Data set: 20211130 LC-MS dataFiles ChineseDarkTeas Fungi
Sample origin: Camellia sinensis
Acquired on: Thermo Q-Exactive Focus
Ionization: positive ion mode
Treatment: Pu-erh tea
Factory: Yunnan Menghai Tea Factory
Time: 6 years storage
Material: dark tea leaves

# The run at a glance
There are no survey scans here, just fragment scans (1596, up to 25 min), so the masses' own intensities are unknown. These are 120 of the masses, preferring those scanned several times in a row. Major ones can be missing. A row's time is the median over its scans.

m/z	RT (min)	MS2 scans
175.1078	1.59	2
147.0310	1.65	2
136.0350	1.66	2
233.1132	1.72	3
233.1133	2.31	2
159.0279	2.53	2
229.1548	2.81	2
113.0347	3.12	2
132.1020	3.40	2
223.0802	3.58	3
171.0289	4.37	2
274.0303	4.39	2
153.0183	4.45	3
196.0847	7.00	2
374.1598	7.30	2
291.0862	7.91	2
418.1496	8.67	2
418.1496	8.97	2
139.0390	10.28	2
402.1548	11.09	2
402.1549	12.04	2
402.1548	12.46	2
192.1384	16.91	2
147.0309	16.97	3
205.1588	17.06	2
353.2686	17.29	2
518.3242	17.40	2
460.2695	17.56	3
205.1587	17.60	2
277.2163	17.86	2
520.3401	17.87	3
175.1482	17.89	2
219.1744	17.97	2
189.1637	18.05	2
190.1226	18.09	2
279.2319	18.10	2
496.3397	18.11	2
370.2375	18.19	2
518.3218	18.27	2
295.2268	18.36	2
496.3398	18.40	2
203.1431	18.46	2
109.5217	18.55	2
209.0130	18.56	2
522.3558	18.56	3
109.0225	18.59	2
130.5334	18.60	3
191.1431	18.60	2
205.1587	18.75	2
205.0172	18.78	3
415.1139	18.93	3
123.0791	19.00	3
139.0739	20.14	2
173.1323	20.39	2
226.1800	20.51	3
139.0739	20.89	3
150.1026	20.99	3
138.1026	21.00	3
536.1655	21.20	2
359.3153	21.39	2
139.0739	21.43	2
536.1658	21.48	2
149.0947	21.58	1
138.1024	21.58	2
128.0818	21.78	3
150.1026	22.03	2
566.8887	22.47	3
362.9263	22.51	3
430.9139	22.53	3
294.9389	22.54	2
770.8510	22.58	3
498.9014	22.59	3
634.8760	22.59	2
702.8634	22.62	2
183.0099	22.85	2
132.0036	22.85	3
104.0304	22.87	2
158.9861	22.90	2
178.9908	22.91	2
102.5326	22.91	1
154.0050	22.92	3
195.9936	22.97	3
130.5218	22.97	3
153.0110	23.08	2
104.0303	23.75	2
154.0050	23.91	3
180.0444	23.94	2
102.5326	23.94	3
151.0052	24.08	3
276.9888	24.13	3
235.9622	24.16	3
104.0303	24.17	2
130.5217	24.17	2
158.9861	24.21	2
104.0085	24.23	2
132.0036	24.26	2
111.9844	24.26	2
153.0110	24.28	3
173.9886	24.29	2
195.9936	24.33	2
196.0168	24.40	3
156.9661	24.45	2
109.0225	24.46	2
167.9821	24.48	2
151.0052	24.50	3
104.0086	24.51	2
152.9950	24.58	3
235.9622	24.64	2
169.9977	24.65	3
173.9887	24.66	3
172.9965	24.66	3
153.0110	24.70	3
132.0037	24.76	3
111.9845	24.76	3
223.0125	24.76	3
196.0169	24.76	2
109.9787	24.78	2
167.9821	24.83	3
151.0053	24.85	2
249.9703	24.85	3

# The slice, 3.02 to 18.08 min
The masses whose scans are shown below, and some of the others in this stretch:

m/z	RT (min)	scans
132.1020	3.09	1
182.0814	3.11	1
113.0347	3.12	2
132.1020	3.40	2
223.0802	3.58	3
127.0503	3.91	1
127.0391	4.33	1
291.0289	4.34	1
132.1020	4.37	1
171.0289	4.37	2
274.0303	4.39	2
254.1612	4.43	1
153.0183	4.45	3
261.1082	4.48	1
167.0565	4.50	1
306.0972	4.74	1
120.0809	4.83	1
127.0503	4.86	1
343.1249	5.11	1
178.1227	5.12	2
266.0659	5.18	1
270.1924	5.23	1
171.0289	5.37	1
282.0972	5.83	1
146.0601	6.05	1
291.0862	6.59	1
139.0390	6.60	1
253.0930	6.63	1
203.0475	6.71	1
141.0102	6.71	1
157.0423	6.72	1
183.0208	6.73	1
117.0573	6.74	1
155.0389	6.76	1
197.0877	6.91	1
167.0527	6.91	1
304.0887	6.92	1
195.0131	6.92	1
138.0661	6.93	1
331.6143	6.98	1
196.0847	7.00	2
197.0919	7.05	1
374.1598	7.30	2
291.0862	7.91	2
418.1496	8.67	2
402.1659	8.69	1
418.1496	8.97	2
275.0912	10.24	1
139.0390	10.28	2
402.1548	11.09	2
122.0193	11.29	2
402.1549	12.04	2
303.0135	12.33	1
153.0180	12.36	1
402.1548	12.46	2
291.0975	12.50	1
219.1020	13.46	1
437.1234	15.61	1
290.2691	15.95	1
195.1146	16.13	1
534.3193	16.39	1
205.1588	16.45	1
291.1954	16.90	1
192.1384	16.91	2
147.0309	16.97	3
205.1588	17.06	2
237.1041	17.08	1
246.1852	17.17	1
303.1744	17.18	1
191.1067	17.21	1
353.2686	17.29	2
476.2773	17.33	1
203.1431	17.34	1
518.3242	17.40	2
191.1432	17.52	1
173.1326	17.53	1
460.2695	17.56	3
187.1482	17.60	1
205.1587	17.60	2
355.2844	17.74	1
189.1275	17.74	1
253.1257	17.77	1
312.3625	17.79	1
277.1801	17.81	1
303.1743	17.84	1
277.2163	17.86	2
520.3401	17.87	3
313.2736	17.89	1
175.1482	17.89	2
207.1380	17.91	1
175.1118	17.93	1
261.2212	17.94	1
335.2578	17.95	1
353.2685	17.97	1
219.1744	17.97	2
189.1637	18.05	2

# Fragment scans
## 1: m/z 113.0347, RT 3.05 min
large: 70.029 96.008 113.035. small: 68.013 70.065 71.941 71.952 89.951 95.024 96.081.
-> C4H5N2O2+; most likely C4H4N2O2 as [M+H]+. No structure assigned. Likely class: Diazines.
Peaks: 70.029 C3H4NO+ (loss of HNCO); 95.024 C4H3N2O+ (loss of H2O); 96.008 C4H2NO2+ (loss of NH3); 113.035 C4H5N2O2+ precursor
Candidates for C4H4N2O2 [M+H]+, with the chance of each: Uracil, O=c1cc[nH]c(=O)[nH]1: 39%; not listed: 61%

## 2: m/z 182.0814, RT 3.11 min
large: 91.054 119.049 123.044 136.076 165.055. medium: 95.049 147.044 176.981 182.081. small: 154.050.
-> [M+H]+ of Tyrosine (C9H11NO3); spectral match. NC(Cc1ccc(O)cc1)C(=O)O Regioisomers cannot be ruled out by MS2. (Organic acids and derivatives > Carboxylic acids and derivatives).
Peaks: 91.054 C7H7+ (loss of C2H5NO3); 95.049 C6H7O+ (loss of C3H5NO2); 119.049 C8H7O+ (loss of CH5NO2); 123.044 C7H7O2+ (loss of C2H5NO); 136.076 C8H10NO+ (loss of CH2O2); 147.044 C9H7O2+ (loss of H2O + NH3); 165.055 C9H9O3+ (loss of NH3); 182.081 C9H12NO3+ precursor

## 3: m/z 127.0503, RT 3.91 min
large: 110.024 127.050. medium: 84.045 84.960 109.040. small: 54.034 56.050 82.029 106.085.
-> Thymine, C5H6N2O2, [M+H]+, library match (level 2). SMILES Cc1c[nH]c(=O)[nH]c1=O. (Diazines).
Peaks: 54.034 C3H4N+ (loss of C2H3NO2); 56.050 C3H6N+ (loss of C2HNO2); 82.029 C4H4NO+ (loss of CH3NO); 84.045 C4H6NO+ (loss of HNCO); 109.040 C5H5N2O+ (loss of H2O); 110.024 C5H4NO2+ (loss of NH3); 127.050 C5H7N2O2+ precursor

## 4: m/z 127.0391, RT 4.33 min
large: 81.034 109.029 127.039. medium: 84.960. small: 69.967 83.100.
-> Ion formula C6H7O3+; adduct and structure open. Possibly formed in the source.
Peaks: 81.034 C5H5O+ (loss of CH2O2); 109.029 C6H5O2+ (loss of H2O); 127.039 C6H7O3+ precursor

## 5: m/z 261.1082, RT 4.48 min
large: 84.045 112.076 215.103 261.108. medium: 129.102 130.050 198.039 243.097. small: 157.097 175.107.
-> C10H17N2O6+; most likely C10H16N2O6 as [M+H]+. No structure assigned. Likely class: Carboxylic acids and derivatives.
Peaks: 84.045 C4H6NO+; 112.076 C6H10NO+; 129.102 C6H13N2O+; 130.050 C5H8NO3+; 198.039 C8H8NO5+; 215.103 C9H15N2O4+ (loss of CH2O2); 243.097 C10H15N2O5+ (loss of H2O); 261.108 C10H17N2O6+ precursor

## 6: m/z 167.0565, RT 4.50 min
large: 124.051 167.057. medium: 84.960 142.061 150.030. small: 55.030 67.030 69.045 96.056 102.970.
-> C6H7N4O2+; most likely C6H6N4O2 as [M+H]+. No structure assigned. Likely class: Imidazopyrimidines.
Peaks: 55.030 C2H3N2+; 96.056 C4H6N3+ (loss of C2HNO2); 124.051 C5H6N3O+ (loss of HNCO); 150.030 C6H4N3O2+ (loss of NH3); 167.057 C6H7N4O2+ precursor
Candidates for C6H6N4O2 [M+H]+, with the chance of each: 7-methylxanthine, Cn1cnc2nc(O)nc(O)c21: 26%; 8-Methylxanthine, Cc1nc2[nH]c(=O)[nH]c(=O)c2[nH]1: 9%; 9-Methylxanthine, Cn1cnc2c(=O)[nH]c(=O)[nH]c21: 5%; 5-amino-3-methylimidazo[4,5-d][1,3]oxazin-7-one, Cn1cnc2c(=O)oc(N)nc21: 3%; not listed: 57%

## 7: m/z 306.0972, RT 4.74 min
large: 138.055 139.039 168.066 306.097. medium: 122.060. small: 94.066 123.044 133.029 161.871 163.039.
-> C15H16NO6+; most likely C15H15NO6 as [M+H]+. No structure assigned.
Peaks: 94.066 C6H8N+; 122.060 C7H8NO+; 123.044 C7H7O2+; 133.029 C8H5O2+; 138.055 C7H8NO2+; 139.039 C7H7O3+; 163.039 C9H7O3+; 168.066 C8H10NO3+; 306.097 C15H16NO6+ precursor
Candidates for C15H15NO6 [M+H]+, with the chance of each: Nc1c(O)cc(C2Oc3cc(O)cc(O)c3CC2O)cc1O: 15%; Nc1cc(C2Oc3cc(O)cc(O)c3CC2O)cc(O)c1O (in silico): 4%; not listed: 81%

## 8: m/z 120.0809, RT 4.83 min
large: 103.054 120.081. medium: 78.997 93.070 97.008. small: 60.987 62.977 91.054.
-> Ion formula C8H10N+; adduct and structure open. Likely class: Organonitrogen compounds.
Peaks: 91.054 C7H7+ (loss of CH3N); 93.070 C7H9+ (loss of HCN); 103.054 C8H7+ (loss of NH3); 120.081 C8H10N+ precursor

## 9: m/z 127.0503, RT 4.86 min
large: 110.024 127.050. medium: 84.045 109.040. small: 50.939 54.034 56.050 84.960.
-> [M+H]+, C5H6N2O2, c1(=O)[nH]cc(C)c(=O)[nH]1, Thymine [level 2] Stereochemistry is not determined. Belongs to Organoheterocyclic compounds / Diazines.
Peaks: 54.034 C3H4N+ (loss of C2H3NO2); 56.050 C3H6N+ (loss of C2HNO2); 84.045 C4H6NO+ (loss of HNCO); 109.040 C5H5N2O+ (loss of H2O); 110.024 C5H4NO2+ (loss of NH3); 127.050 C5H7N2O2+ precursor

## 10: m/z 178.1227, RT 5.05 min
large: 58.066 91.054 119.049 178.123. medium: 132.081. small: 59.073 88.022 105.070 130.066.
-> Tentatively trimethyl(phenacyl)azanium, C[N+](C)(C)CC(=O)c1ccccc1 (C11H16NO, [M]+).
Peaks: 58.066 C3H8N+; 91.054 C7H7+ (loss of C4H9NO); 105.070 C8H9+ (loss of C3H7NO); 119.049 C8H7O+ (loss of C3H9N); 132.081 C9H10N+ (loss of C2H6O); 178.123 C11H16NO+ precursor
Candidates for C11H16NO [M]+, with the chance of each: trimethyl(phenacyl)azanium, C[N+](C)(C)CC(=O)c1ccccc1: 51%; not listed: 49%

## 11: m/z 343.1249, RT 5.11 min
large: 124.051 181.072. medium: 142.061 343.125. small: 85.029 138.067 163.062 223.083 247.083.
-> C13H19N4O7+; most likely C13H18N4O7 as [M+H]+. No structure assigned.
Peaks: 124.051 C5H6N3O+; 138.067 C6H8N3O+; 142.061 C5H8N3O2+; 181.072 C7H9N4O2+; 223.083 C9H11N4O3+; 343.125 C13H19N4O7+ precursor
Candidates for C13H18N4O7 [M+H]+, with the chance of each: Cn1c(=O)c2c(ncn2C2OC(CO)C(O)C(O)C2O)n(C)c1=O: 9%; Cn1c(=O)c2ncn(C3OC(C(O)CO)C(O)C3O)c2n(C)c1=O: 5%; Cn1cnc2c1c(=O)n(C1OC(CO)C(O)C(O)C1O)c(=O)n2C (in silico): 4%; not listed: 82%

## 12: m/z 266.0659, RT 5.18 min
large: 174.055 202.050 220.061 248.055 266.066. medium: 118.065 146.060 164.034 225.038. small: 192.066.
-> C12H12NO6+; most likely C12H11NO6 as [M+H]+. No structure assigned.
Peaks: 118.065 C8H8N+; 146.060 C9H8NO+; 164.034 C8H6NO3+; 174.055 C10H8NO2+ (loss of C2H4O4); 192.066 C10H10NO3+ (loss of C2H2O3); 202.050 C11H8NO3+ (loss of CH2O2 + H2O); 220.061 C11H10NO4+ (loss of CH2O2); 248.055 C12H10NO5+ (loss of H2O); 266.066 C12H12NO6+ precursor

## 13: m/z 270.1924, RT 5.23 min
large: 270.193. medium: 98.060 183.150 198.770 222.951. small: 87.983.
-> [M+H]+ of C12H23N5O2; a weak lead is cyclo(L-Leu-Arg), CC(C)CC1NC(=O)C(CCCNC(=N)N)NC1=O or something close to it. Likely class: Carboxylic acids and derivatives. This scan alone may not settle the call.
Peaks: 98.060 C5H8NO+; 183.150 C10H19N2O+ (loss of C2H5N3O); 270.193 C12H24N5O2+ precursor
Candidates for C12H23N5O2 [M+H]+, with the chance of each: cyclo(L-Leu-Arg), CC(C)CC1NC(=O)C(CCCNC(=N)N)NC1=O: 39%; CCC(C)C1NC(=O)C(CCCNC(=N)N)NC1=O (in silico): 6%; not listed: 55%

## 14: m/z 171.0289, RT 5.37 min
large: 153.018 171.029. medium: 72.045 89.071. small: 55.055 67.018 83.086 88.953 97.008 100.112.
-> Likely Phloroglucinol carboxylic acid, O=C(O)c1c(O)cc(O)cc1O (C7H6O5, [M+H]+). Likely class: Benzene and substituted derivatives.
Peaks: 153.018 C7H5O4+ (loss of H2O); 171.029 C7H7O5+ precursor
Candidates for C7H6O5 [M+H]+, with the chance of each: Phloroglucinol carboxylic acid, O=C(O)c1c(O)cc(O)cc1O: 74%; 4-hydroxy-2-methyl-6-oxopyran-3-carboxylic acid, Cc1oc(=O)cc(O)c1C(=O)O: 5%; not listed: 21%

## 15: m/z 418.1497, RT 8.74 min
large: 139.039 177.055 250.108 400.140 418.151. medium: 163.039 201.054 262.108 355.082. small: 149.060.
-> C21H23NO8, [M+H]+: N-ethyl-2-pyrrolidinone substituted flavan-3-ols (three hydroxy groups on B-ring) or an isomer (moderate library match). CCN1C(=O)CCC1c1c(O)cc(O)c2c1OC(c1cc(O)c(O)c(O)c1)C(O)C2. Belongs to Phenylpropanoids and polyketides / Flavonoids.
Peaks: 139.039 C7H7O3+; 163.039 C9H7O3+; 177.055 C10H9O3+; 201.054 C12H9O3+; 250.108 C13H16NO4+; 418.151 C21H24NO8+ precursor

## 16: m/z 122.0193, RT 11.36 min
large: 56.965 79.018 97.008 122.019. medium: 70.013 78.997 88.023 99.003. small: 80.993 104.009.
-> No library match. No formula scored well. Neutral losses: H2O to 104.009.

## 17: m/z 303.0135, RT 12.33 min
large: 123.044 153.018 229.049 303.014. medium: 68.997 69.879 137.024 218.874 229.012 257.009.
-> Ion formula probably C14H7O8+.

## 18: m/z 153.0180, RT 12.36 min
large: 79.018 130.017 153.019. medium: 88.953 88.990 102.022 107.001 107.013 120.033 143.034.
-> Ion formula C7H5O4+; adduct and structure open. Possibly formed in the source.

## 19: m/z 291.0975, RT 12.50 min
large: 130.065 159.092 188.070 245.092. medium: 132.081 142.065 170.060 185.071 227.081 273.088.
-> Tentatively Malonyltryptophan, O=C(O)CC(=O)NC(Cc1c[nH]c2ccccc12)C(=O)O (C14H14N2O5, [M+H]+). Likely class: Carboxylic acids and derivatives.
Peaks: 130.065 C9H8N+; 132.081 C9H10N+; 142.065 C10H8N+; 159.092 C10H11N2+; 170.060 C11H8NO+; 185.071 C11H9N2O+; 188.070 C11H10NO2+; 227.081 C13H11N2O2+ (loss of CH2O2 + H2O); 245.092 C13H13N2O3+ (loss of CH2O2); 273.088 C14H13N2O4+ (loss of H2O)
Candidates for C14H14N2O5 [M+H]+, with the chance of each: Malonyltryptophan, O=C(O)CC(=O)NC(Cc1c[nH]c2ccccc12)C(=O)O: 67%; not listed: 33%

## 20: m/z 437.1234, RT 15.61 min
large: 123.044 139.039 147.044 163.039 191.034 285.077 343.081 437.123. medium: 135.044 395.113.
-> C24H21O8+; most likely C24H20O8 as [M+H]+. No structure assigned. Likely class: Flavonoids.
Peaks: 123.044 C7H7O2+; 135.044 C8H7O2+; 139.039 C7H7O3+; 147.044 C9H7O2+; 163.039 C9H7O3+; 191.034 C10H7O4+; 285.077 C16H13O5+; 343.081 C18H15O7+ (loss of C6H6O); 395.113 C22H19O7+ (loss of C2H2O); 437.123 C24H21O8+ precursor

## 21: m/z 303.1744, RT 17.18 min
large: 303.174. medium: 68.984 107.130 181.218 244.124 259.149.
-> Ion formula C22H23O+; adduct and structure open. This scan alone may not settle the call.
Peaks: 244.124 C19H16+•; 259.149 C20H19+ (loss of C2H4O); 303.174 C22H23O+ precursor

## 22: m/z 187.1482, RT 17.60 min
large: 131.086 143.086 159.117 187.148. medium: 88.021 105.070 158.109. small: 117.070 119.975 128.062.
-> Ion formula C14H19+; adduct and structure open.
Peaks: 105.070 C8H9+ (loss of C6H10); 117.070 C9H9+ (loss of C5H10); 131.086 C10H11+ (loss of C4H8); 143.086 C11H11+ (loss of C3H8); 159.117 C12H15+ (loss of C2H4); 187.148 C14H19+ precursor

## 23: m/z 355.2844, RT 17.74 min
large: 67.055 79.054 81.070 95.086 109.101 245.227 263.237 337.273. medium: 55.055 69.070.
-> C21H38O4, [M+H]+: MG 18:2 or an isomer (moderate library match). Compound class: monoacylglycerol.
Peaks: 79.054 C6H7+; 81.070 C6H9+; 95.086 C7H11+; 109.101 C8H13+; 245.227 C18H29+; 263.237 C18H31O+ (loss of C3H8O3); 337.273 C21H37O3+ (loss of H2O)

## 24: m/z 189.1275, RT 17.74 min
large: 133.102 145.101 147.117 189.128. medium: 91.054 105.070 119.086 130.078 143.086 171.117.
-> Ion formula C13H17O+; adduct and structure open.
Peaks: 91.054 C7H7+ (loss of C6H10O); 105.070 C8H9+ (loss of C5H8O); 119.086 C9H11+ (loss of C4H6O); 130.078 C10H10+•; 133.102 C10H13+ (loss of C3H4O); 143.086 C11H11+ (loss of C2H6O); 145.101 C11H13+ (loss of C2H4O); 147.117 C11H15+ (loss of C2H2O); 171.117 C13H15+ (loss of H2O); 189.128 C13H17O+ precursor

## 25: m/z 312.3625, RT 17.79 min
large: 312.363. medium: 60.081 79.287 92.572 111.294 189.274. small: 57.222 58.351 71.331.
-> Ion formula C21H46N+; adduct and structure open. This scan alone may not settle the call.

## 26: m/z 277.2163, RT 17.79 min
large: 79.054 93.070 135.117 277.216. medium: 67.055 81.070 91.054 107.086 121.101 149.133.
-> C18H30O3, seen as [M+H-H2O]+: FA 18:3;O. Only the carbons, unsaturation and extra oxygens of the chain are known. Belongs to fatty acid.
Peaks: 67.055 C5H7+; 79.054 C6H7+; 81.070 C6H9+; 91.054 C7H7+; 93.070 C7H9+; 107.086 C8H11+; 121.101 C9H13+; 135.117 C10H15+; 149.133 C11H17+; 277.216 C18H29O2+ precursor

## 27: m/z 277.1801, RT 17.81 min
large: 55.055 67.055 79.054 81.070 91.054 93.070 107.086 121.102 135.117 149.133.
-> Ion formula C17H25O3+; adduct and structure open.
Peaks: 55.055 C4H7+; 67.055 C5H7+; 79.054 C6H7+; 81.070 C6H9+; 91.054 C7H7+; 93.070 C7H9+; 107.086 C8H11+; 121.102 C9H13+; 135.117 C10H15+; 149.133 C11H17+

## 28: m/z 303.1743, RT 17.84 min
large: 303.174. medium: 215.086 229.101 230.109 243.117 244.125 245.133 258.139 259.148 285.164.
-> Ion formula C22H23O+; adduct and structure open.
Peaks: 215.086 C17H11+ (loss of C5H12O); 229.101 C18H13+ (loss of C4H10O); 230.109 C18H14+•; 243.117 C19H15+ (loss of C3H8O); 244.125 C19H16+•; 245.133 C19H17+ (loss of C3H6O); 259.148 C20H19+ (loss of C2H4O); 285.164 C22H21+ (loss of H2O); 303.174 C22H23O+ precursor

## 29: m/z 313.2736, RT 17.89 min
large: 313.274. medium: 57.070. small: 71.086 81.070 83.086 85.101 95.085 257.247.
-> Ion formula C19H37O3+; adduct and structure open. Likely class: Glycerolipids.
Peaks: 57.070 C4H9+; 71.086 C5H11+; 81.070 C6H9+; 83.086 C6H11+; 85.101 C6H13+; 95.085 C7H11+; 257.247 C16H33O2+ (loss of C3H4O); 313.274 C19H37O3+ precursor

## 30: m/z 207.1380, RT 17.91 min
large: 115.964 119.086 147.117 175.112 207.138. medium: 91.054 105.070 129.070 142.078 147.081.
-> Ion formula C13H19O2+; adduct and structure open.
Peaks: 91.054 C7H7+; 105.070 C8H9+; 119.086 C9H11+ (loss of C4H8O2); 129.070 C10H9+; 142.078 C11H10+•; 147.081 C10H11O+ (loss of C3H8O); 147.117 C11H15+ (loss of C2H4O2); 175.112 C12H15O+ (loss of CH4O); 207.138 C13H19O2+ precursor

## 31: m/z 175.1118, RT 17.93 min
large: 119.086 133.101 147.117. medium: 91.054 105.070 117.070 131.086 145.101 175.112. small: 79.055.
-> Ion formula C12H15O+; adduct and structure open.
Peaks: 91.054 C7H7+ (loss of C5H8O); 105.070 C8H9+ (loss of C4H6O); 117.070 C9H9+ (loss of C3H6O); 119.086 C9H11+ (loss of C3H4O); 131.086 C10H11+ (loss of C2H4O); 133.101 C10H13+ (loss of C2H2O); 145.101 C11H13+ (loss of CH2O); 147.117 C11H15+ (loss of CO); 175.112 C12H15O+ precursor

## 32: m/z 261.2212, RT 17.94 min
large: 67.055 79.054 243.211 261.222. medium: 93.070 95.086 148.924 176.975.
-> Ion formula C18H29O+; adduct and structure open.
Peaks: 67.055 C5H7+; 79.054 C6H7+; 93.070 C7H9+; 95.086 C7H11+; 243.211 C18H27+ (loss of H2O); 261.222 C18H29O+ precursor

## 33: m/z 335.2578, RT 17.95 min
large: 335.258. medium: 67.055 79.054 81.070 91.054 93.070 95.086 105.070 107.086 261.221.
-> Ion formula C21H35O3+; adduct and structure open.
Peaks: 67.055 C5H7+; 79.054 C6H7+; 81.070 C6H9+; 91.054 C7H7+; 93.070 C7H9+; 95.086 C7H11+; 105.070 C8H9+; 107.086 C8H11+; 261.221 C18H29O+ (loss of C3H6O2); 335.258 C21H35O3+ precursor

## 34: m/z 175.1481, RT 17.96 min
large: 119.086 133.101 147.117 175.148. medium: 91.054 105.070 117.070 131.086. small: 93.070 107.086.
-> Ion formula C13H19+; adduct and structure open.
Peaks: 91.054 C7H7+ (loss of C6H12); 105.070 C8H9+ (loss of C5H10); 117.070 C9H9+ (loss of C4H10); 119.086 C9H11+ (loss of C4H8); 131.086 C10H11+ (loss of C3H8); 133.101 C10H13+ (loss of C3H6); 147.117 C11H15+ (loss of C2H4); 175.148 C13H19+ precursor

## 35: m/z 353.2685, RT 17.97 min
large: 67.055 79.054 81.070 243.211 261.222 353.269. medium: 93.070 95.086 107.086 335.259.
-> Ion formula C21H37O4+; adduct and structure open.
Peaks: 67.055 C5H7+; 79.054 C6H7+; 81.070 C6H9+; 93.070 C7H9+; 95.086 C7H11+; 107.086 C8H11+; 243.211 C18H27+; 261.222 C18H29O+ (loss of C3H8O3); 335.259 C21H35O3+ (loss of H2O); 353.269 C21H37O4+ precursor

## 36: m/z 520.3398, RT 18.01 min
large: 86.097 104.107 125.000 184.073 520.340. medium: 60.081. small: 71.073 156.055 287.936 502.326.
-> [M+H]+ of LPC 18:2, C26H50NO7P (rule-based lipid annotation). The chain is known only by its carbons and double bonds.
Peaks: 60.081 C3H10N+; 86.097 C5H12N+; 104.107 C5H14NO+; 125.000 C2H6O4P+; 184.073 C5H15NO4P+; 520.340 C26H51NO7P+ precursor

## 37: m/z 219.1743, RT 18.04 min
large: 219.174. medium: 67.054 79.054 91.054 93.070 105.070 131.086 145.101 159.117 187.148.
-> Ion formula C15H23O+; adduct and structure open.
Peaks: 67.054 C5H7+; 79.054 C6H7+; 91.054 C7H7+; 93.070 C7H9+; 105.070 C8H9+; 131.086 C10H11+ (loss of C5H12O); 145.101 C11H13+ (loss of C4H10O); 159.117 C12H15+ (loss of C3H8O); 187.148 C14H19+ (loss of CH4O); 219.174 C15H23O+ precursor

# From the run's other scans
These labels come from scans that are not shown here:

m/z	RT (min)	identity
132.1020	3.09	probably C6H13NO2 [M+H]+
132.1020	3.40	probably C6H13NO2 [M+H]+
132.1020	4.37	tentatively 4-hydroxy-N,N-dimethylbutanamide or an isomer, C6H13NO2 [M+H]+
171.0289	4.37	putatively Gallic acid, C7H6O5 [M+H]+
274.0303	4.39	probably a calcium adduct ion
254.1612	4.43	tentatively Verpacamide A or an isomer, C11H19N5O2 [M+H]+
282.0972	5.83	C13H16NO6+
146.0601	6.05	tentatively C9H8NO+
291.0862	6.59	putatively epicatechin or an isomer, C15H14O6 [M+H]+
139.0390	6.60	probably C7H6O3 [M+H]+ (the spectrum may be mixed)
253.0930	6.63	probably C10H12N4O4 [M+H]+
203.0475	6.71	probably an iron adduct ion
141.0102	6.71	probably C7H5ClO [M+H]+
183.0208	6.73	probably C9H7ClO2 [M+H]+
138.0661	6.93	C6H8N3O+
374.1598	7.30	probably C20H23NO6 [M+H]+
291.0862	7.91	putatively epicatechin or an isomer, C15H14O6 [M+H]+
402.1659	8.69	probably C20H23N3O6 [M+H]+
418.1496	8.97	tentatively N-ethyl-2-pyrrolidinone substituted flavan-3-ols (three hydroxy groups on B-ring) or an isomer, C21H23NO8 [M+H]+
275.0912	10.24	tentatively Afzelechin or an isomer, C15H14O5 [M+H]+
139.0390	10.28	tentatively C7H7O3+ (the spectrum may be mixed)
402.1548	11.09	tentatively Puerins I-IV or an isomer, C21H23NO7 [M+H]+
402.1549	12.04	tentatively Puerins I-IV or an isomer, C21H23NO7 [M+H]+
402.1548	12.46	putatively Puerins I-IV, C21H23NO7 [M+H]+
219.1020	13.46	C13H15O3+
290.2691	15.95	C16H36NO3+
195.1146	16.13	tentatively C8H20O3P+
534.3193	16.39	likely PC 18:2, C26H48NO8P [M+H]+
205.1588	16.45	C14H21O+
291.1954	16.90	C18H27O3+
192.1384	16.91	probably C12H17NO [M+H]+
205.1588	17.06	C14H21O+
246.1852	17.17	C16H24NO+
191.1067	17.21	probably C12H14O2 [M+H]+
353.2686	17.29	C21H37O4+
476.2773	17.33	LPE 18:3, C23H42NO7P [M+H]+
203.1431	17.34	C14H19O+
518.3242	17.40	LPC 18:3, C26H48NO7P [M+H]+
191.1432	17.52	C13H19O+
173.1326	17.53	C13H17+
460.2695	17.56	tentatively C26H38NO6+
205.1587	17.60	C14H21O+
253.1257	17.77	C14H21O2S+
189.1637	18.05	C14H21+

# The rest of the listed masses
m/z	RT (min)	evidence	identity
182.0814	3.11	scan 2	putatively Tyrosine, C9H11NO3 [M+H]+
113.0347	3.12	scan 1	probably C4H4N2O2 [M+H]+
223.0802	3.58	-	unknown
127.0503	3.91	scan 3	putatively Thymine, C5H6N2O2 [M+H]+
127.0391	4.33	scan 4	C6H7O3+
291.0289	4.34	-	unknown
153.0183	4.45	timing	probably [M+H-H2O]+ of the molecule that gives 171.0289 (putatively Gallic acid)
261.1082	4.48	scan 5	probably C10H16N2O6 [M+H]+
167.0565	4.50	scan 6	probably C6H6N4O2 [M+H]+
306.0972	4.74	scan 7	probably C15H15NO6 [M+H]+
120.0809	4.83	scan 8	C8H10N+
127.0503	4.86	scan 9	putatively Thymine, C5H6N2O2 [M+H]+
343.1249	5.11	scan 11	probably C13H18N4O7 [M+H]+
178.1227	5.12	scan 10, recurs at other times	tentatively trimethyl(phenacyl)azanium, C11H16NO [M]+ (perhaps background, or a peak's tail)
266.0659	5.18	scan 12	probably C12H11NO6 [M+H]+
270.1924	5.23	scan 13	tentatively cyclo(L-Leu-Arg) or an isomer, C12H23N5O2 [M+H]+
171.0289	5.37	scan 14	likely Phloroglucinol carboxylic acid, C7H6O5 [M+H]+
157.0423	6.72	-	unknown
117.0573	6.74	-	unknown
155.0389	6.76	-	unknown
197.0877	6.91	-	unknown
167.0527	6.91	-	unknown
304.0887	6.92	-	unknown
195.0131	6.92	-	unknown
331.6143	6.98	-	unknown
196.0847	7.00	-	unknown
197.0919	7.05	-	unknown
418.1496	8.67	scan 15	tentatively N-ethyl-2-pyrrolidinone substituted flavan-3-ols (three hydroxy groups on B-ring) or an isomer, C21H23NO8 [M+H]+
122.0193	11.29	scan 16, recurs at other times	unknown (perhaps background, or a peak's tail)
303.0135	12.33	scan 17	tentatively C14H7O8+
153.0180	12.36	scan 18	probably C7H5O4+
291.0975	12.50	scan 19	tentatively Malonyltryptophan, C14H14N2O5 [M+H]+
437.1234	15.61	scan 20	probably C24H20O8 [M+H]+
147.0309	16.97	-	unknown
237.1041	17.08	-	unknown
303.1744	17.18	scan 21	probably C22H23O+
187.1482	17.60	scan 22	C14H19+
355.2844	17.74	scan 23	tentatively MG 18:2 or an isomer, C21H38O4 [M+H]+
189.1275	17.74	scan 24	C13H17O+
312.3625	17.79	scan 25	probably C21H46N+
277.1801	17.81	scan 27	C17H25O3+
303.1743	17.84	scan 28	C22H23O+
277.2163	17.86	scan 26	putatively FA 18:3;O, C18H30O3 [M+H-H2O]+
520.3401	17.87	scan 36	LPC 18:2, C26H50NO7P [M+H]+
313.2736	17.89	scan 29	C19H37O3+
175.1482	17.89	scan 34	C13H19+
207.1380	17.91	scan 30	C13H19O2+
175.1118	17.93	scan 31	C12H15O+
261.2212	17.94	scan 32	C18H29O+
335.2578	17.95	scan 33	C21H35O3+
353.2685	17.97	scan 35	C21H37O4+
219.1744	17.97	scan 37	C15H23O+

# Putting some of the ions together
- At 4.37 min, 2 masses probably come from one molecule, putatively Gallic acid (C7H6O5): 171.0289 [M+H]+ and 153.0183 [M+H-H2O]+.